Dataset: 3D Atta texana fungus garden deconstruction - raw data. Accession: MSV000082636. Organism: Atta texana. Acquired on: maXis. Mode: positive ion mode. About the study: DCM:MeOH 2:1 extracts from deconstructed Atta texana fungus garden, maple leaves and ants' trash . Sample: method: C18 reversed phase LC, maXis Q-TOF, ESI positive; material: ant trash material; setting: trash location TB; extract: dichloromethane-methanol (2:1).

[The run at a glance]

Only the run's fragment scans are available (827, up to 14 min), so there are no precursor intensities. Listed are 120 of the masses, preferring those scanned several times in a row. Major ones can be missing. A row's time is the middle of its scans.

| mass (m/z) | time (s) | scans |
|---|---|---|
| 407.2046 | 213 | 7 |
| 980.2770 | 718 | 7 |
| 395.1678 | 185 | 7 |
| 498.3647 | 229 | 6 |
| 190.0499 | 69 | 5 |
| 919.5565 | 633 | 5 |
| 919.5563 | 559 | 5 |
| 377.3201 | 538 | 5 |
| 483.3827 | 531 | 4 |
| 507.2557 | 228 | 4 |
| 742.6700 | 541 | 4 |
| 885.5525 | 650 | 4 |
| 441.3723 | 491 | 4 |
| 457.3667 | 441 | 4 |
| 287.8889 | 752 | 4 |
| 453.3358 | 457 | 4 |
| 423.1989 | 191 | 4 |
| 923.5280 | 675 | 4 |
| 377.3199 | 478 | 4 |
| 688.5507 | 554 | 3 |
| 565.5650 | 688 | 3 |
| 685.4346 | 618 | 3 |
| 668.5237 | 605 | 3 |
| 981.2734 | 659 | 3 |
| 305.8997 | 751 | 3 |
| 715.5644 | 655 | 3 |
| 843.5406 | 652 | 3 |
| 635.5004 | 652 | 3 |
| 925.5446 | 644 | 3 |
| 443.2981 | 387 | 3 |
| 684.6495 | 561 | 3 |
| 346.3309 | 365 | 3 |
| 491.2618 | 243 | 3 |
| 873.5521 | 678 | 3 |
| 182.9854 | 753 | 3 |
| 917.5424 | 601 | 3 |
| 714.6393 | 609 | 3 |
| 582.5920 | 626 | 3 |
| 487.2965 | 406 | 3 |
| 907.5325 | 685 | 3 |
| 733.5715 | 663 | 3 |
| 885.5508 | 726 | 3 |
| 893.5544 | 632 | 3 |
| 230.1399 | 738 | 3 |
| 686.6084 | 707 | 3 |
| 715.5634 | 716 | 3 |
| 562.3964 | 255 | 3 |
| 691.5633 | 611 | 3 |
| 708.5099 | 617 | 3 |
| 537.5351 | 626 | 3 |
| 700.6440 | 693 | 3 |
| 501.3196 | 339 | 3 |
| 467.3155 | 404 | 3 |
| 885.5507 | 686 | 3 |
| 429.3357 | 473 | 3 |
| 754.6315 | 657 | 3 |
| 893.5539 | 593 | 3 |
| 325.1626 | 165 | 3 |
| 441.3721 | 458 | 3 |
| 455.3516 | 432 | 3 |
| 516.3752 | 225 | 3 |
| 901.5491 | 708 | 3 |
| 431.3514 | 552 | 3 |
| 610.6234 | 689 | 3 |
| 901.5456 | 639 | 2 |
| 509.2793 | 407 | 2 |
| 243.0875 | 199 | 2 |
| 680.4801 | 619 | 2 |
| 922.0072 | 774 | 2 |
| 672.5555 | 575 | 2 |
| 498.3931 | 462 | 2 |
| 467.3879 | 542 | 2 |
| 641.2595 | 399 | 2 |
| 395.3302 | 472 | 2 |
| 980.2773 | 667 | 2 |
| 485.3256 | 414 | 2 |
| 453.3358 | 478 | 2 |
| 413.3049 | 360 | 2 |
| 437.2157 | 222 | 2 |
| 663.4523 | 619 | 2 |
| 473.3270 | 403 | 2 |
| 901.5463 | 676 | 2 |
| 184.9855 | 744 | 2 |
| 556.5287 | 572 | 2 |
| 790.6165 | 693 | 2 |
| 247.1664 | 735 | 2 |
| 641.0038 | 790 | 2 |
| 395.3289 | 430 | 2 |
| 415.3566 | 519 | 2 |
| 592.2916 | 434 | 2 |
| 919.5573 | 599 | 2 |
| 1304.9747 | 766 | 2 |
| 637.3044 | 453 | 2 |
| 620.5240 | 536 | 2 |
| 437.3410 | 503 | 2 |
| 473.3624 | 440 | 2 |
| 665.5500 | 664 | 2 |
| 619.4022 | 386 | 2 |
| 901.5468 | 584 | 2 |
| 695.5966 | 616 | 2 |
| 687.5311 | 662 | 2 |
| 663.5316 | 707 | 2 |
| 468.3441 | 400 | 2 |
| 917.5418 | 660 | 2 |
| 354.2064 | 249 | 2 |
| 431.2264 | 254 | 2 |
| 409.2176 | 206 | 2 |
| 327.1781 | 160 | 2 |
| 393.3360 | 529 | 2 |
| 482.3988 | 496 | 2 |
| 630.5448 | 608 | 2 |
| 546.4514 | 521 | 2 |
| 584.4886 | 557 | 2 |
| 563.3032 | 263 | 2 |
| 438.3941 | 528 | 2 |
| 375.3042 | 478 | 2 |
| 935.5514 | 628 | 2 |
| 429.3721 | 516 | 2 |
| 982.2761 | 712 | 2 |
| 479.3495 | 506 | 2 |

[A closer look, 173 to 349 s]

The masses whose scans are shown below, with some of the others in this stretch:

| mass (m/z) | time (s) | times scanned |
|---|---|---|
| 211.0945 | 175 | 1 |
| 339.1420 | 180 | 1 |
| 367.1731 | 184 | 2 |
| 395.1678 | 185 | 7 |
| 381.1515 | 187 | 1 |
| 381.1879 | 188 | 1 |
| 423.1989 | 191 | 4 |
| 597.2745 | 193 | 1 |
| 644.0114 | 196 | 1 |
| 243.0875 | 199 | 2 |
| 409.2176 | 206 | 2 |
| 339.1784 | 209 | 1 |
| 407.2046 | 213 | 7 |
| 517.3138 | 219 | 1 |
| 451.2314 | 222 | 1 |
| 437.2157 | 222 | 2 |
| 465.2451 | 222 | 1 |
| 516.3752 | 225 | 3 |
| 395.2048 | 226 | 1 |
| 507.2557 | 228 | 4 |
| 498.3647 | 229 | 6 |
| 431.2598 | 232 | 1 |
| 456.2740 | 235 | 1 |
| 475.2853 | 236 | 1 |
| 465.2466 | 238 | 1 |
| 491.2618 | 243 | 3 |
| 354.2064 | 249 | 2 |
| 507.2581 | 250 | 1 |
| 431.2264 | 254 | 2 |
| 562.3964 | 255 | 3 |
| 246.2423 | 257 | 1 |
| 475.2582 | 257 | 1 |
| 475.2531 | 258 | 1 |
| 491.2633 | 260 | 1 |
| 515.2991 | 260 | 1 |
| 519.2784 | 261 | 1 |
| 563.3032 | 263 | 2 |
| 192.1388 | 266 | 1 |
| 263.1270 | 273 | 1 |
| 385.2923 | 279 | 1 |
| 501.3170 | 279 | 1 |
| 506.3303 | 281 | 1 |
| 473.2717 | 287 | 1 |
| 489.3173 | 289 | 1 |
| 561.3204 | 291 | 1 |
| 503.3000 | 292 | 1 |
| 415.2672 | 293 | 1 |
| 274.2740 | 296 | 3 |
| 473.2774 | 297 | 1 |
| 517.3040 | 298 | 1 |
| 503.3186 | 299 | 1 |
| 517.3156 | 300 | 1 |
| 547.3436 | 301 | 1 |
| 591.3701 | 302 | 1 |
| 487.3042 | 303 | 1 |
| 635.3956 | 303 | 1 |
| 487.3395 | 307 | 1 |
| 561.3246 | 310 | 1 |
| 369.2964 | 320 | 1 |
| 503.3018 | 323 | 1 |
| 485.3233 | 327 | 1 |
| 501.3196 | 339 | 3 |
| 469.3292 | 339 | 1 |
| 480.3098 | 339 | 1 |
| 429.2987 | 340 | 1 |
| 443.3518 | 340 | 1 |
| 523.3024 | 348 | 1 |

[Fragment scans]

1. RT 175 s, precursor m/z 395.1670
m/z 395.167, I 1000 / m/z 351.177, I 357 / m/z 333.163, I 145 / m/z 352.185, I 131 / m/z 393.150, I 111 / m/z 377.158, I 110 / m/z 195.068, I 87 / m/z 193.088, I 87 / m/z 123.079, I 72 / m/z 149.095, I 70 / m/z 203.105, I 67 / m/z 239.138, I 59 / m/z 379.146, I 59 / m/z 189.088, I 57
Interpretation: Tentative composition C20H27O8+. This scan alone may not settle the call.

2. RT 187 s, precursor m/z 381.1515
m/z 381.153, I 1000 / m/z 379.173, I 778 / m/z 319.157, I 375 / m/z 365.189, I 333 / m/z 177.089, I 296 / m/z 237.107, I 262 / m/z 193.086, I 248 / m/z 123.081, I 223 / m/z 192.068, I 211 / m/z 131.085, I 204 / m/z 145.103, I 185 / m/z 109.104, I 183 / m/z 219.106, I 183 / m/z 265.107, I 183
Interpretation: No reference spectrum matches. No formula scored well. Small ions: 131.085 C10H11+, 123.081 C8H11O+.

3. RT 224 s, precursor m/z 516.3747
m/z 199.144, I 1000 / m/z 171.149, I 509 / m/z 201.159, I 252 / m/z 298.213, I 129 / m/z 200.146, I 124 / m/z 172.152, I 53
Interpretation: Tentative composition C25H50N5O6+. This ion alone may not settle the call.
Assigned peaks:
  298.213 C15H28N3O3+
  201.159 C10H21N2O2+
  199.144 C10H19N2O2+
  171.149 C9H19N2O+

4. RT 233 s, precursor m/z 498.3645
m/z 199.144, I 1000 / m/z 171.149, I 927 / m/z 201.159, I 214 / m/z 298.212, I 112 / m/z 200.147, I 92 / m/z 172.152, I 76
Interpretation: Ion C25H48N5O5+, likely [M+H]+ of C25H47N5O5; structure open.
Assigned peaks:
  298.212 C15H28N3O3+
  201.159 C10H21N2O2+
  199.144 C10H19N2O2+
  171.149 C9H19N2O+
Ranked candidates for C25H47N5O5 [M+H]+:
  0.12 CC(C)C(C=O)NC(=O)C(NC(=O)C(NC(=O)C(NC(=O)C(N)C(C)C)C(C)C)C(C)C)C(C)C (in silico)
  0.88 none of these

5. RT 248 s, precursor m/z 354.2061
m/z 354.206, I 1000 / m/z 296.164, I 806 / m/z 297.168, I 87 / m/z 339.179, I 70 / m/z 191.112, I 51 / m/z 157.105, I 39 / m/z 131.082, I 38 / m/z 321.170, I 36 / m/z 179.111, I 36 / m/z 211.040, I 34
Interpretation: Tentative composition C22H28NO3+.
Assigned peaks:
  296.164 C19H22NO2+ loss of C3H6O
  211.040 C13H7O3+

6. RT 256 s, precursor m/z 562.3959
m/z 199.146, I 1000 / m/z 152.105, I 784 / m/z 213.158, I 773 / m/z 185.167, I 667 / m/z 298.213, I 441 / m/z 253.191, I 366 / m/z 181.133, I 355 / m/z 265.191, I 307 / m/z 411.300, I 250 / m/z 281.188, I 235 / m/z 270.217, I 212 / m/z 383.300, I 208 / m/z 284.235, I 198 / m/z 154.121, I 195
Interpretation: Ion C30H52N5O5+, likely [M+H]+ of C30H51N5O5; structure open.
Assigned peaks:
  411.300 C26H39N2O2+
  383.300 C20H39N4O3+
  298.213 C15H28N3O3+
  281.188 C18H23N3+•
  270.217 C14H28N3O2+
  265.191 C15H25N2O2+
  253.191 C14H25N2O2+
  181.133 C10H17N2O+
  152.105 C7H12N4+•

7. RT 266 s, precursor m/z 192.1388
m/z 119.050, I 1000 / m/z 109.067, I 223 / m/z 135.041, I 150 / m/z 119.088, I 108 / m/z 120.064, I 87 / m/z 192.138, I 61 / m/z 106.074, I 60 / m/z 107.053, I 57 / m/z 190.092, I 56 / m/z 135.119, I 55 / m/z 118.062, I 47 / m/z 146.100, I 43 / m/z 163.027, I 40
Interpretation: Composition C12H18NO+; not identified further. Class: Benzene and substituted derivatives.
Assigned peaks:
  192.138 C12H18NO+ (precursor)
  119.050 C8H7O+ loss of C4H11N

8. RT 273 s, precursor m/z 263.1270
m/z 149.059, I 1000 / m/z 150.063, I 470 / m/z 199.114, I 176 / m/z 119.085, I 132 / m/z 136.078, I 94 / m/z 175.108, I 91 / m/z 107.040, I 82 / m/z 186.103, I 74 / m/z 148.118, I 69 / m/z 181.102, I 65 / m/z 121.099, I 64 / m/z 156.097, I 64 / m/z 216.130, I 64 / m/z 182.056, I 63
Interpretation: Tentative composition C15H19O4+.
Assigned peaks:
  149.059 C9H9O2+
  119.085 C9H11+

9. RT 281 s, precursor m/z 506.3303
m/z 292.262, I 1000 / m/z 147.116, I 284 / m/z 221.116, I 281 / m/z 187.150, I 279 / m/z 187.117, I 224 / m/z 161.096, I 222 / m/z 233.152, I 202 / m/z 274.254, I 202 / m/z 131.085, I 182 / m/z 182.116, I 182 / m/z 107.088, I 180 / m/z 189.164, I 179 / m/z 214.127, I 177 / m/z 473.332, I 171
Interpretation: Tentative composition C25H48NO9+. This scan alone may not settle the call.

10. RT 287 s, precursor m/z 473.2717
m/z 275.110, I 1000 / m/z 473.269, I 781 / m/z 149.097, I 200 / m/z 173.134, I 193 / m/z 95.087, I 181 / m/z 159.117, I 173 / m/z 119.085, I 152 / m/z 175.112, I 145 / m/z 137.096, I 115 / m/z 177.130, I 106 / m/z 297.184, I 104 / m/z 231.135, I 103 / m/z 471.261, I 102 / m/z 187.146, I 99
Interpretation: Tentative composition C28H41O4S+.
Assigned peaks:
  473.269 C28H41O4S+ (precursor)
  297.184 C20H25O2+
  275.110 C16H19O2S+
  177.130 C9H21OS+
  175.112 C12H15O+
  159.117 C12H15+
  149.097 C10H13O+
  137.096 C9H13O+
  119.085 C9H11+

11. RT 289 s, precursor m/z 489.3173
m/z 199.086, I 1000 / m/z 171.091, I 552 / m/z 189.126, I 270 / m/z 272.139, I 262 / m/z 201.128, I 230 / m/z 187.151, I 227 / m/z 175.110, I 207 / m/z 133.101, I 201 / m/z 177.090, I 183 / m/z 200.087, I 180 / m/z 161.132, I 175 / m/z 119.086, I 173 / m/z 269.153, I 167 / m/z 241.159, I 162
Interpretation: Tentative composition C29H45O6+. This scan alone may not settle the call.

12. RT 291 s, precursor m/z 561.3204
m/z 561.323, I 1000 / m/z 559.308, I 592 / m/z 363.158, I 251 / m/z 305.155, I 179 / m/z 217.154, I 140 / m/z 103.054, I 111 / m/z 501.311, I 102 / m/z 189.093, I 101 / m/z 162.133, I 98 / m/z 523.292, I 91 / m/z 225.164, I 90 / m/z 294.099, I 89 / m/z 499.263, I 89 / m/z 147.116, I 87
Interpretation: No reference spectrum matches. No formula scored well. Small ions: 147.116 C11H15+, 103.054 C8H7+.

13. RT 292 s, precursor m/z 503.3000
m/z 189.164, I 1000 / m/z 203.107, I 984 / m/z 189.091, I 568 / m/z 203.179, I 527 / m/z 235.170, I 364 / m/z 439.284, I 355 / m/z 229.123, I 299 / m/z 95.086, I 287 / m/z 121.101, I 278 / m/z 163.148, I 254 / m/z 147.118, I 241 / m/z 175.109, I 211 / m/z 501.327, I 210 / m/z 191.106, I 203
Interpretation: Tentative composition C29H43O7+.
Assigned peaks:
  439.284 C28H39O4+ loss of CH2O2 + H2O
  229.123 C15H17O2+
  203.179 C15H23+
  203.107 C13H15O2+
  191.106 C12H15O2+
  189.164 C14H21+
  189.091 C12H13O2+
  163.148 C12H19+
  147.118 C11H15+
  121.101 C9H13+
  95.086 C7H11+

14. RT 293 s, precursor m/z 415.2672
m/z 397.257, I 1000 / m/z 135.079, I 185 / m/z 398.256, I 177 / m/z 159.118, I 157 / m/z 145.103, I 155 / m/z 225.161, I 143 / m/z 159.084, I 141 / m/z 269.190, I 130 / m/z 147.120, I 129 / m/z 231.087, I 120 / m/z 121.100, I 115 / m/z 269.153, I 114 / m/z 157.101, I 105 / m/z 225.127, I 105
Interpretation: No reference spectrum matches. No formula scored well. Losses from the precursor: H2O to 397.257. Small ions: 159.118 C12H15+, 157.101 C12H13+.

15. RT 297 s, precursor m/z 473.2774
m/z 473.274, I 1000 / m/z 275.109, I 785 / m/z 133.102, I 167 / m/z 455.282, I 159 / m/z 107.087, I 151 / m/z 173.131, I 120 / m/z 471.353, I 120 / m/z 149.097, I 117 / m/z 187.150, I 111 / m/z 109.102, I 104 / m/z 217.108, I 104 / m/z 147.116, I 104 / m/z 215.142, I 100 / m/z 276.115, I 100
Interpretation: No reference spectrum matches. No formula scored well.

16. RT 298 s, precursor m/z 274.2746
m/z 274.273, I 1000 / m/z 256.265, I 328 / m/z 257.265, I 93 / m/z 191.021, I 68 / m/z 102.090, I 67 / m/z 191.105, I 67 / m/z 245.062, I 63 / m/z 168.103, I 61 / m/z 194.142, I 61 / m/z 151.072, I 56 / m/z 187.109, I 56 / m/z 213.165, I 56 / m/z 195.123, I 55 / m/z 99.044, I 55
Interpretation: Composition C16H36NO2+; not identified further. This scan alone may not settle the call.

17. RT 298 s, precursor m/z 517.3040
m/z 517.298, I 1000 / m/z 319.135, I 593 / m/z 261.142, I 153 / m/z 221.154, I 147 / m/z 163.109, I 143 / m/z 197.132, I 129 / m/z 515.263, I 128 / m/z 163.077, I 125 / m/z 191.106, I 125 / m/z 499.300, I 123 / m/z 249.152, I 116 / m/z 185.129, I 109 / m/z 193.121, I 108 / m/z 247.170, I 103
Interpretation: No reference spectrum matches. No formula scored well.

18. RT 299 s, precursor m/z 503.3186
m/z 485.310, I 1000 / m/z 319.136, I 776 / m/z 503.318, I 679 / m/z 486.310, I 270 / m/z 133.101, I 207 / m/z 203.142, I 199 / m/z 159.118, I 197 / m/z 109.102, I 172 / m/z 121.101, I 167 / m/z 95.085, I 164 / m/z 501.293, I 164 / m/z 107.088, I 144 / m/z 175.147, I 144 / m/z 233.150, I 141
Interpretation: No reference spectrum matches. No formula scored well. Losses from the precursor: H2O to 485.310. Small ions: 133.101 C10H13+, 121.101 C9H13+, 95.085 C7H11+.

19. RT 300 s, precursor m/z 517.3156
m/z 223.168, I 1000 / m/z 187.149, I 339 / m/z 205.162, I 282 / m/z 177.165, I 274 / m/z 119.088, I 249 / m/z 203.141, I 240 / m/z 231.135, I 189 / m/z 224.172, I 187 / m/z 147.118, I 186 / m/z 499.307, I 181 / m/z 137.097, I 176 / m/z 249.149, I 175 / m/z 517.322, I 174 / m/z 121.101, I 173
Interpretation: Tentative composition C30H45O7+. This scan alone may not settle the call.

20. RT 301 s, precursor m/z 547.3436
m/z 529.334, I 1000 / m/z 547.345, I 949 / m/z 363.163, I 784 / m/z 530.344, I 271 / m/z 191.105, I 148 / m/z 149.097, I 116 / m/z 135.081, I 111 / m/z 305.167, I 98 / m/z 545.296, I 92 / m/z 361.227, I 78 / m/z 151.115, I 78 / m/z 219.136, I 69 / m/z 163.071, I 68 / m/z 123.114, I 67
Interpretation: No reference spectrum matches. No formula scored well. Losses from the precursor: H2O to 529.334. Small ions: 135.081 C9H11O+.

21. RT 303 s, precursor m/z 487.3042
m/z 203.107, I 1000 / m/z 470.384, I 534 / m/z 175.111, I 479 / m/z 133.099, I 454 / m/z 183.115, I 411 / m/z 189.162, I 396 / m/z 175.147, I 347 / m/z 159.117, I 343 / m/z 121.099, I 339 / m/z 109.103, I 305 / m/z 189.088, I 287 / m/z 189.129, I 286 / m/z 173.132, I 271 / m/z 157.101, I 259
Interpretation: Tentative composition C29H43O6+.

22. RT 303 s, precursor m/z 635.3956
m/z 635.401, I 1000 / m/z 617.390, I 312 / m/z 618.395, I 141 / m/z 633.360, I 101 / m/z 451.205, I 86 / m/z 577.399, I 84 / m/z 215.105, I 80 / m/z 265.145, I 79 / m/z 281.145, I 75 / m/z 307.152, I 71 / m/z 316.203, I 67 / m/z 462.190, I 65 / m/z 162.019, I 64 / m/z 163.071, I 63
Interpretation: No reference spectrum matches. No formula scored well.

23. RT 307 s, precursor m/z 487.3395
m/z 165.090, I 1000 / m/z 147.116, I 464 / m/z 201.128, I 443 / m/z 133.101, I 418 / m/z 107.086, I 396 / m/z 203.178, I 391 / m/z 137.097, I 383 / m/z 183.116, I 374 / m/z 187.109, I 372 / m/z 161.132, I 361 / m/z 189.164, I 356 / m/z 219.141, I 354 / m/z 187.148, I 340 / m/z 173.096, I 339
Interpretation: Ion C30H47O5+, likely [M+H]+ of C30H46O5; structure open.
Assigned peaks:
  201.128 C14H17O+
  189.164 C14H21+
  187.148 C14H19+
  183.116 C14H15+
  173.096 C12H13O+
  165.090 C10H13O2+
  161.132 C12H17+
  147.116 C11H15+
  137.097 C9H13O+
  133.101 C10H13+
  107.086 C8H11+

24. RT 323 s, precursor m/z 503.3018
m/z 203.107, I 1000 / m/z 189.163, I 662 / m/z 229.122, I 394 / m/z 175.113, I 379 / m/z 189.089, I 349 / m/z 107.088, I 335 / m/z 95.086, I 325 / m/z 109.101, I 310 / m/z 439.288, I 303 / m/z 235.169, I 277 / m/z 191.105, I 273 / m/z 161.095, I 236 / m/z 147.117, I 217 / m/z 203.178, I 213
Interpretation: Tentative composition C29H43O7+. This scan alone may not settle the call.

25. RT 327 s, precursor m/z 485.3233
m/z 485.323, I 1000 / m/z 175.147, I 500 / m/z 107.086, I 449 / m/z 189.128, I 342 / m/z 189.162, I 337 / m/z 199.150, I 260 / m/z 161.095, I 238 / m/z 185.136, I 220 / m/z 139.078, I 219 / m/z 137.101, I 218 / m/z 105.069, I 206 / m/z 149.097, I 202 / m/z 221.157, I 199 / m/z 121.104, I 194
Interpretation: Composition C30H45O5+; not identified further. This scan alone may not settle the call.

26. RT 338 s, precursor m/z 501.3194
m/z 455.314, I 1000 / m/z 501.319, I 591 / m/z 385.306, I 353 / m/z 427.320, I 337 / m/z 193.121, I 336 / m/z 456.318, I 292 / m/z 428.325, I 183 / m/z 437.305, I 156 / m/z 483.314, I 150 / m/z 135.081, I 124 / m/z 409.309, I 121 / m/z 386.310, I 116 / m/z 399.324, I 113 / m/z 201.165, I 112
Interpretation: Ion C30H45O6+, likely [M+H]+ of C30H44O6; structure open.
Assigned peaks:
  501.319 C30H45O6+ (precursor)
  455.314 C29H43O4+ loss of CH2O2
  437.305 C29H41O3+ loss of CH2O2 + H2O
  427.320 C28H43O3+ loss of C2H2O3
  409.309 C28H41O2+ loss of C2H4O4
  399.324 C27H43O2+
  193.121 C12H17O2+
  135.081 C9H11O+

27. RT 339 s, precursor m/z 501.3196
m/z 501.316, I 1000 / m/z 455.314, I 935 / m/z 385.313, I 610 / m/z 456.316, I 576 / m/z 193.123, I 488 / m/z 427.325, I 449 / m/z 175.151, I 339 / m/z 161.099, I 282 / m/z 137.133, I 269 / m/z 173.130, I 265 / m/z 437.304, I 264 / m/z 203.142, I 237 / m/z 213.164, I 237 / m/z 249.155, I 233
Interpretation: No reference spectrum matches. No formula scored well. Losses from the precursor: CH2O2 to 455.314, CH2O2 + H2O to 437.304. Small ions: 137.133 C10H17+.

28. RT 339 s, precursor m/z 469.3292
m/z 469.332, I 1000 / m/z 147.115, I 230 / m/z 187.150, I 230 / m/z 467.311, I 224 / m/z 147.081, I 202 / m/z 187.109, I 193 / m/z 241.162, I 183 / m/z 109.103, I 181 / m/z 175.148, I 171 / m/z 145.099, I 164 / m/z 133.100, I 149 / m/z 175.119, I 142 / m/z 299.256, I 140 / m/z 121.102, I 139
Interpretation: Composition C30H45O4+; not identified further. This scan alone may not settle the call.

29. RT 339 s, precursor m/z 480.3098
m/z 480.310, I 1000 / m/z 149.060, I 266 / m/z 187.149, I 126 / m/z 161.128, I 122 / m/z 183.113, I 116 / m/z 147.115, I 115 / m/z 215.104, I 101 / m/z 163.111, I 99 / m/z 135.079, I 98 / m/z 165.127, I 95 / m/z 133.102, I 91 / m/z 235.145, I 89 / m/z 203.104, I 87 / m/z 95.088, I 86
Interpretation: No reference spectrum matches. No formula scored well. Small ions: 133.102 C10H13+.

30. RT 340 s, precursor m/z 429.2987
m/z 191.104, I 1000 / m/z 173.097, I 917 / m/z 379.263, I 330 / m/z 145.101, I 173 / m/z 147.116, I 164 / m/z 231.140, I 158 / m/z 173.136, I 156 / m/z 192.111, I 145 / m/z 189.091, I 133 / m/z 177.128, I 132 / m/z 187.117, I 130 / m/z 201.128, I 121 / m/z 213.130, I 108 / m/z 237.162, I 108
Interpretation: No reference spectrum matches. No formula scored well. Small ions: 145.101 C11H13+.

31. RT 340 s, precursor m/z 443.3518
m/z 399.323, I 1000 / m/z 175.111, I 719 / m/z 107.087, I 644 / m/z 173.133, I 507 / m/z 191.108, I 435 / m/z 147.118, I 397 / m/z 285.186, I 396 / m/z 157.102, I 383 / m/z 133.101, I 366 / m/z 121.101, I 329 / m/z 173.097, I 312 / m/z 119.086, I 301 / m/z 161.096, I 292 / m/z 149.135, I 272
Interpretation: Composition C29H47O3+; not identified further. Class: Steroids and steroid derivatives.
Assigned peaks:
  285.186 C19H25O2+
  175.111 C12H15O+
  173.133 C13H17+
  173.097 C12H13O+
  161.096 C11H13O+
  133.101 C10H13+
  121.101 C9H13+
  119.086 C9H11+

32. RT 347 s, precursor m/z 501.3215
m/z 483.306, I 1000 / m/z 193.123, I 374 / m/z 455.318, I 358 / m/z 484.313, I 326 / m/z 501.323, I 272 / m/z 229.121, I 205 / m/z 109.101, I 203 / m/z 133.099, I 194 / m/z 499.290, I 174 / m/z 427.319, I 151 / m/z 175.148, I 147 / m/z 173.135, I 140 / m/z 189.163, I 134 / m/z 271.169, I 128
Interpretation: Tentative composition C30H45O6+.

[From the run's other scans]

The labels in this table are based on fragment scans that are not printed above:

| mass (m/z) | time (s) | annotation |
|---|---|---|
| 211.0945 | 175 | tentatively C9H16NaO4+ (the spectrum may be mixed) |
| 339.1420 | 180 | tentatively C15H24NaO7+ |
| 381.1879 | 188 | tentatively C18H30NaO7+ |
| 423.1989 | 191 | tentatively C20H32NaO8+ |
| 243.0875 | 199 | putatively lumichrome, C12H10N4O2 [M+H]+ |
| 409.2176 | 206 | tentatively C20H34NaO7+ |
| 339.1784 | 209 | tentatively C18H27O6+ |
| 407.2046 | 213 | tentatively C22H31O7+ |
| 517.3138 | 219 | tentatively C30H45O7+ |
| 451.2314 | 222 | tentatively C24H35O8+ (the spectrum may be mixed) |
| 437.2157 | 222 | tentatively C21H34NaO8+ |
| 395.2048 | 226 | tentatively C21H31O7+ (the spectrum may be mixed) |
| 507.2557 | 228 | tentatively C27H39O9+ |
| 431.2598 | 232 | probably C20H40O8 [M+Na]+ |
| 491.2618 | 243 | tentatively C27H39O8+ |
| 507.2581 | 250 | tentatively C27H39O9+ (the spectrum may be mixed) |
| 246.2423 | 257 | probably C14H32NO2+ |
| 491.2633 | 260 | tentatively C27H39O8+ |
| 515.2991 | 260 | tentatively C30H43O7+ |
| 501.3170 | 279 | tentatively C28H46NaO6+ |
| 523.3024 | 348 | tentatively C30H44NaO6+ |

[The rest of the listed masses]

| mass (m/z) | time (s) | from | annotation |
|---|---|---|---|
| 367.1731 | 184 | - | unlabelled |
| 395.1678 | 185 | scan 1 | tentatively C20H27O8+ |
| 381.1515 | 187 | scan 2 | unlabelled |
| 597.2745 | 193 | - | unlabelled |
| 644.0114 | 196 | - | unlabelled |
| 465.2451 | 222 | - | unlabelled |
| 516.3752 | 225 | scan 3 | tentatively C25H50N5O6+ |
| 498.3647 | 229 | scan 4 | probably C25H47N5O5 [M+H]+ |
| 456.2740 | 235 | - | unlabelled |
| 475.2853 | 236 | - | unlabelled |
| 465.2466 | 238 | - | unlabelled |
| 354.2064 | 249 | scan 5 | tentatively C22H28NO3+ |
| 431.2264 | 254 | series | probably a PEG-type polymer or detergent, in a series 44.026 Da apart in neutral mass |
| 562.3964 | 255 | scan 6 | probably C30H51N5O5 [M+H]+ |
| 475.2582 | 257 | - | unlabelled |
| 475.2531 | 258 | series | probably a PEG-type polymer or detergent, in a series 44.026 Da apart in neutral mass |
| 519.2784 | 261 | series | probably a PEG-type polymer or detergent, in a series 44.026 Da apart in neutral mass |
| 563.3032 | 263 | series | probably a PEG-type polymer or detergent, in a series 44.026 Da apart in neutral mass |
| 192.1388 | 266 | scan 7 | C12H18NO+ |
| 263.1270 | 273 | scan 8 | tentatively C15H19O4+ |
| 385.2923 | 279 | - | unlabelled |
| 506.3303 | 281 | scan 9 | tentatively C25H48NO9+ |
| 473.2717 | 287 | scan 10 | tentatively C28H41O4S+ |
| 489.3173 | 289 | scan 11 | tentatively C29H45O6+ |
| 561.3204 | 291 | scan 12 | unlabelled |
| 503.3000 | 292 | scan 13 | tentatively C29H43O7+ |
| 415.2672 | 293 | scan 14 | unlabelled |
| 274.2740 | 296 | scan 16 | probably C16H36NO2+ |
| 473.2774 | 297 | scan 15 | unlabelled |
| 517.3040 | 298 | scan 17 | unlabelled |
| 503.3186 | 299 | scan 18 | unlabelled |
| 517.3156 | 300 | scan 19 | tentatively C30H45O7+ |
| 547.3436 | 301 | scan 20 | unlabelled |
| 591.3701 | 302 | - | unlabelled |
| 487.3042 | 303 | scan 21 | tentatively C29H43O6+ |
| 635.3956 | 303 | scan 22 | unlabelled |
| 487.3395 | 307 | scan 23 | probably C30H46O5 [M+H]+ |
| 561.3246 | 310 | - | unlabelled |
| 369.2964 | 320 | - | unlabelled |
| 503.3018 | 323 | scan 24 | tentatively C29H43O7+ |
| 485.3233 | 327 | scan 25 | probably C30H45O5+ |
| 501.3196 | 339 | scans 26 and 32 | probably C30H44O6 [M+H]+ |
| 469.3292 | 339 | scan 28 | probably C30H45O4+ |
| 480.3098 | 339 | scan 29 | unlabelled |
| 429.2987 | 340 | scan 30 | unlabelled |
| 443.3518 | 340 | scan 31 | C29H47O3+ |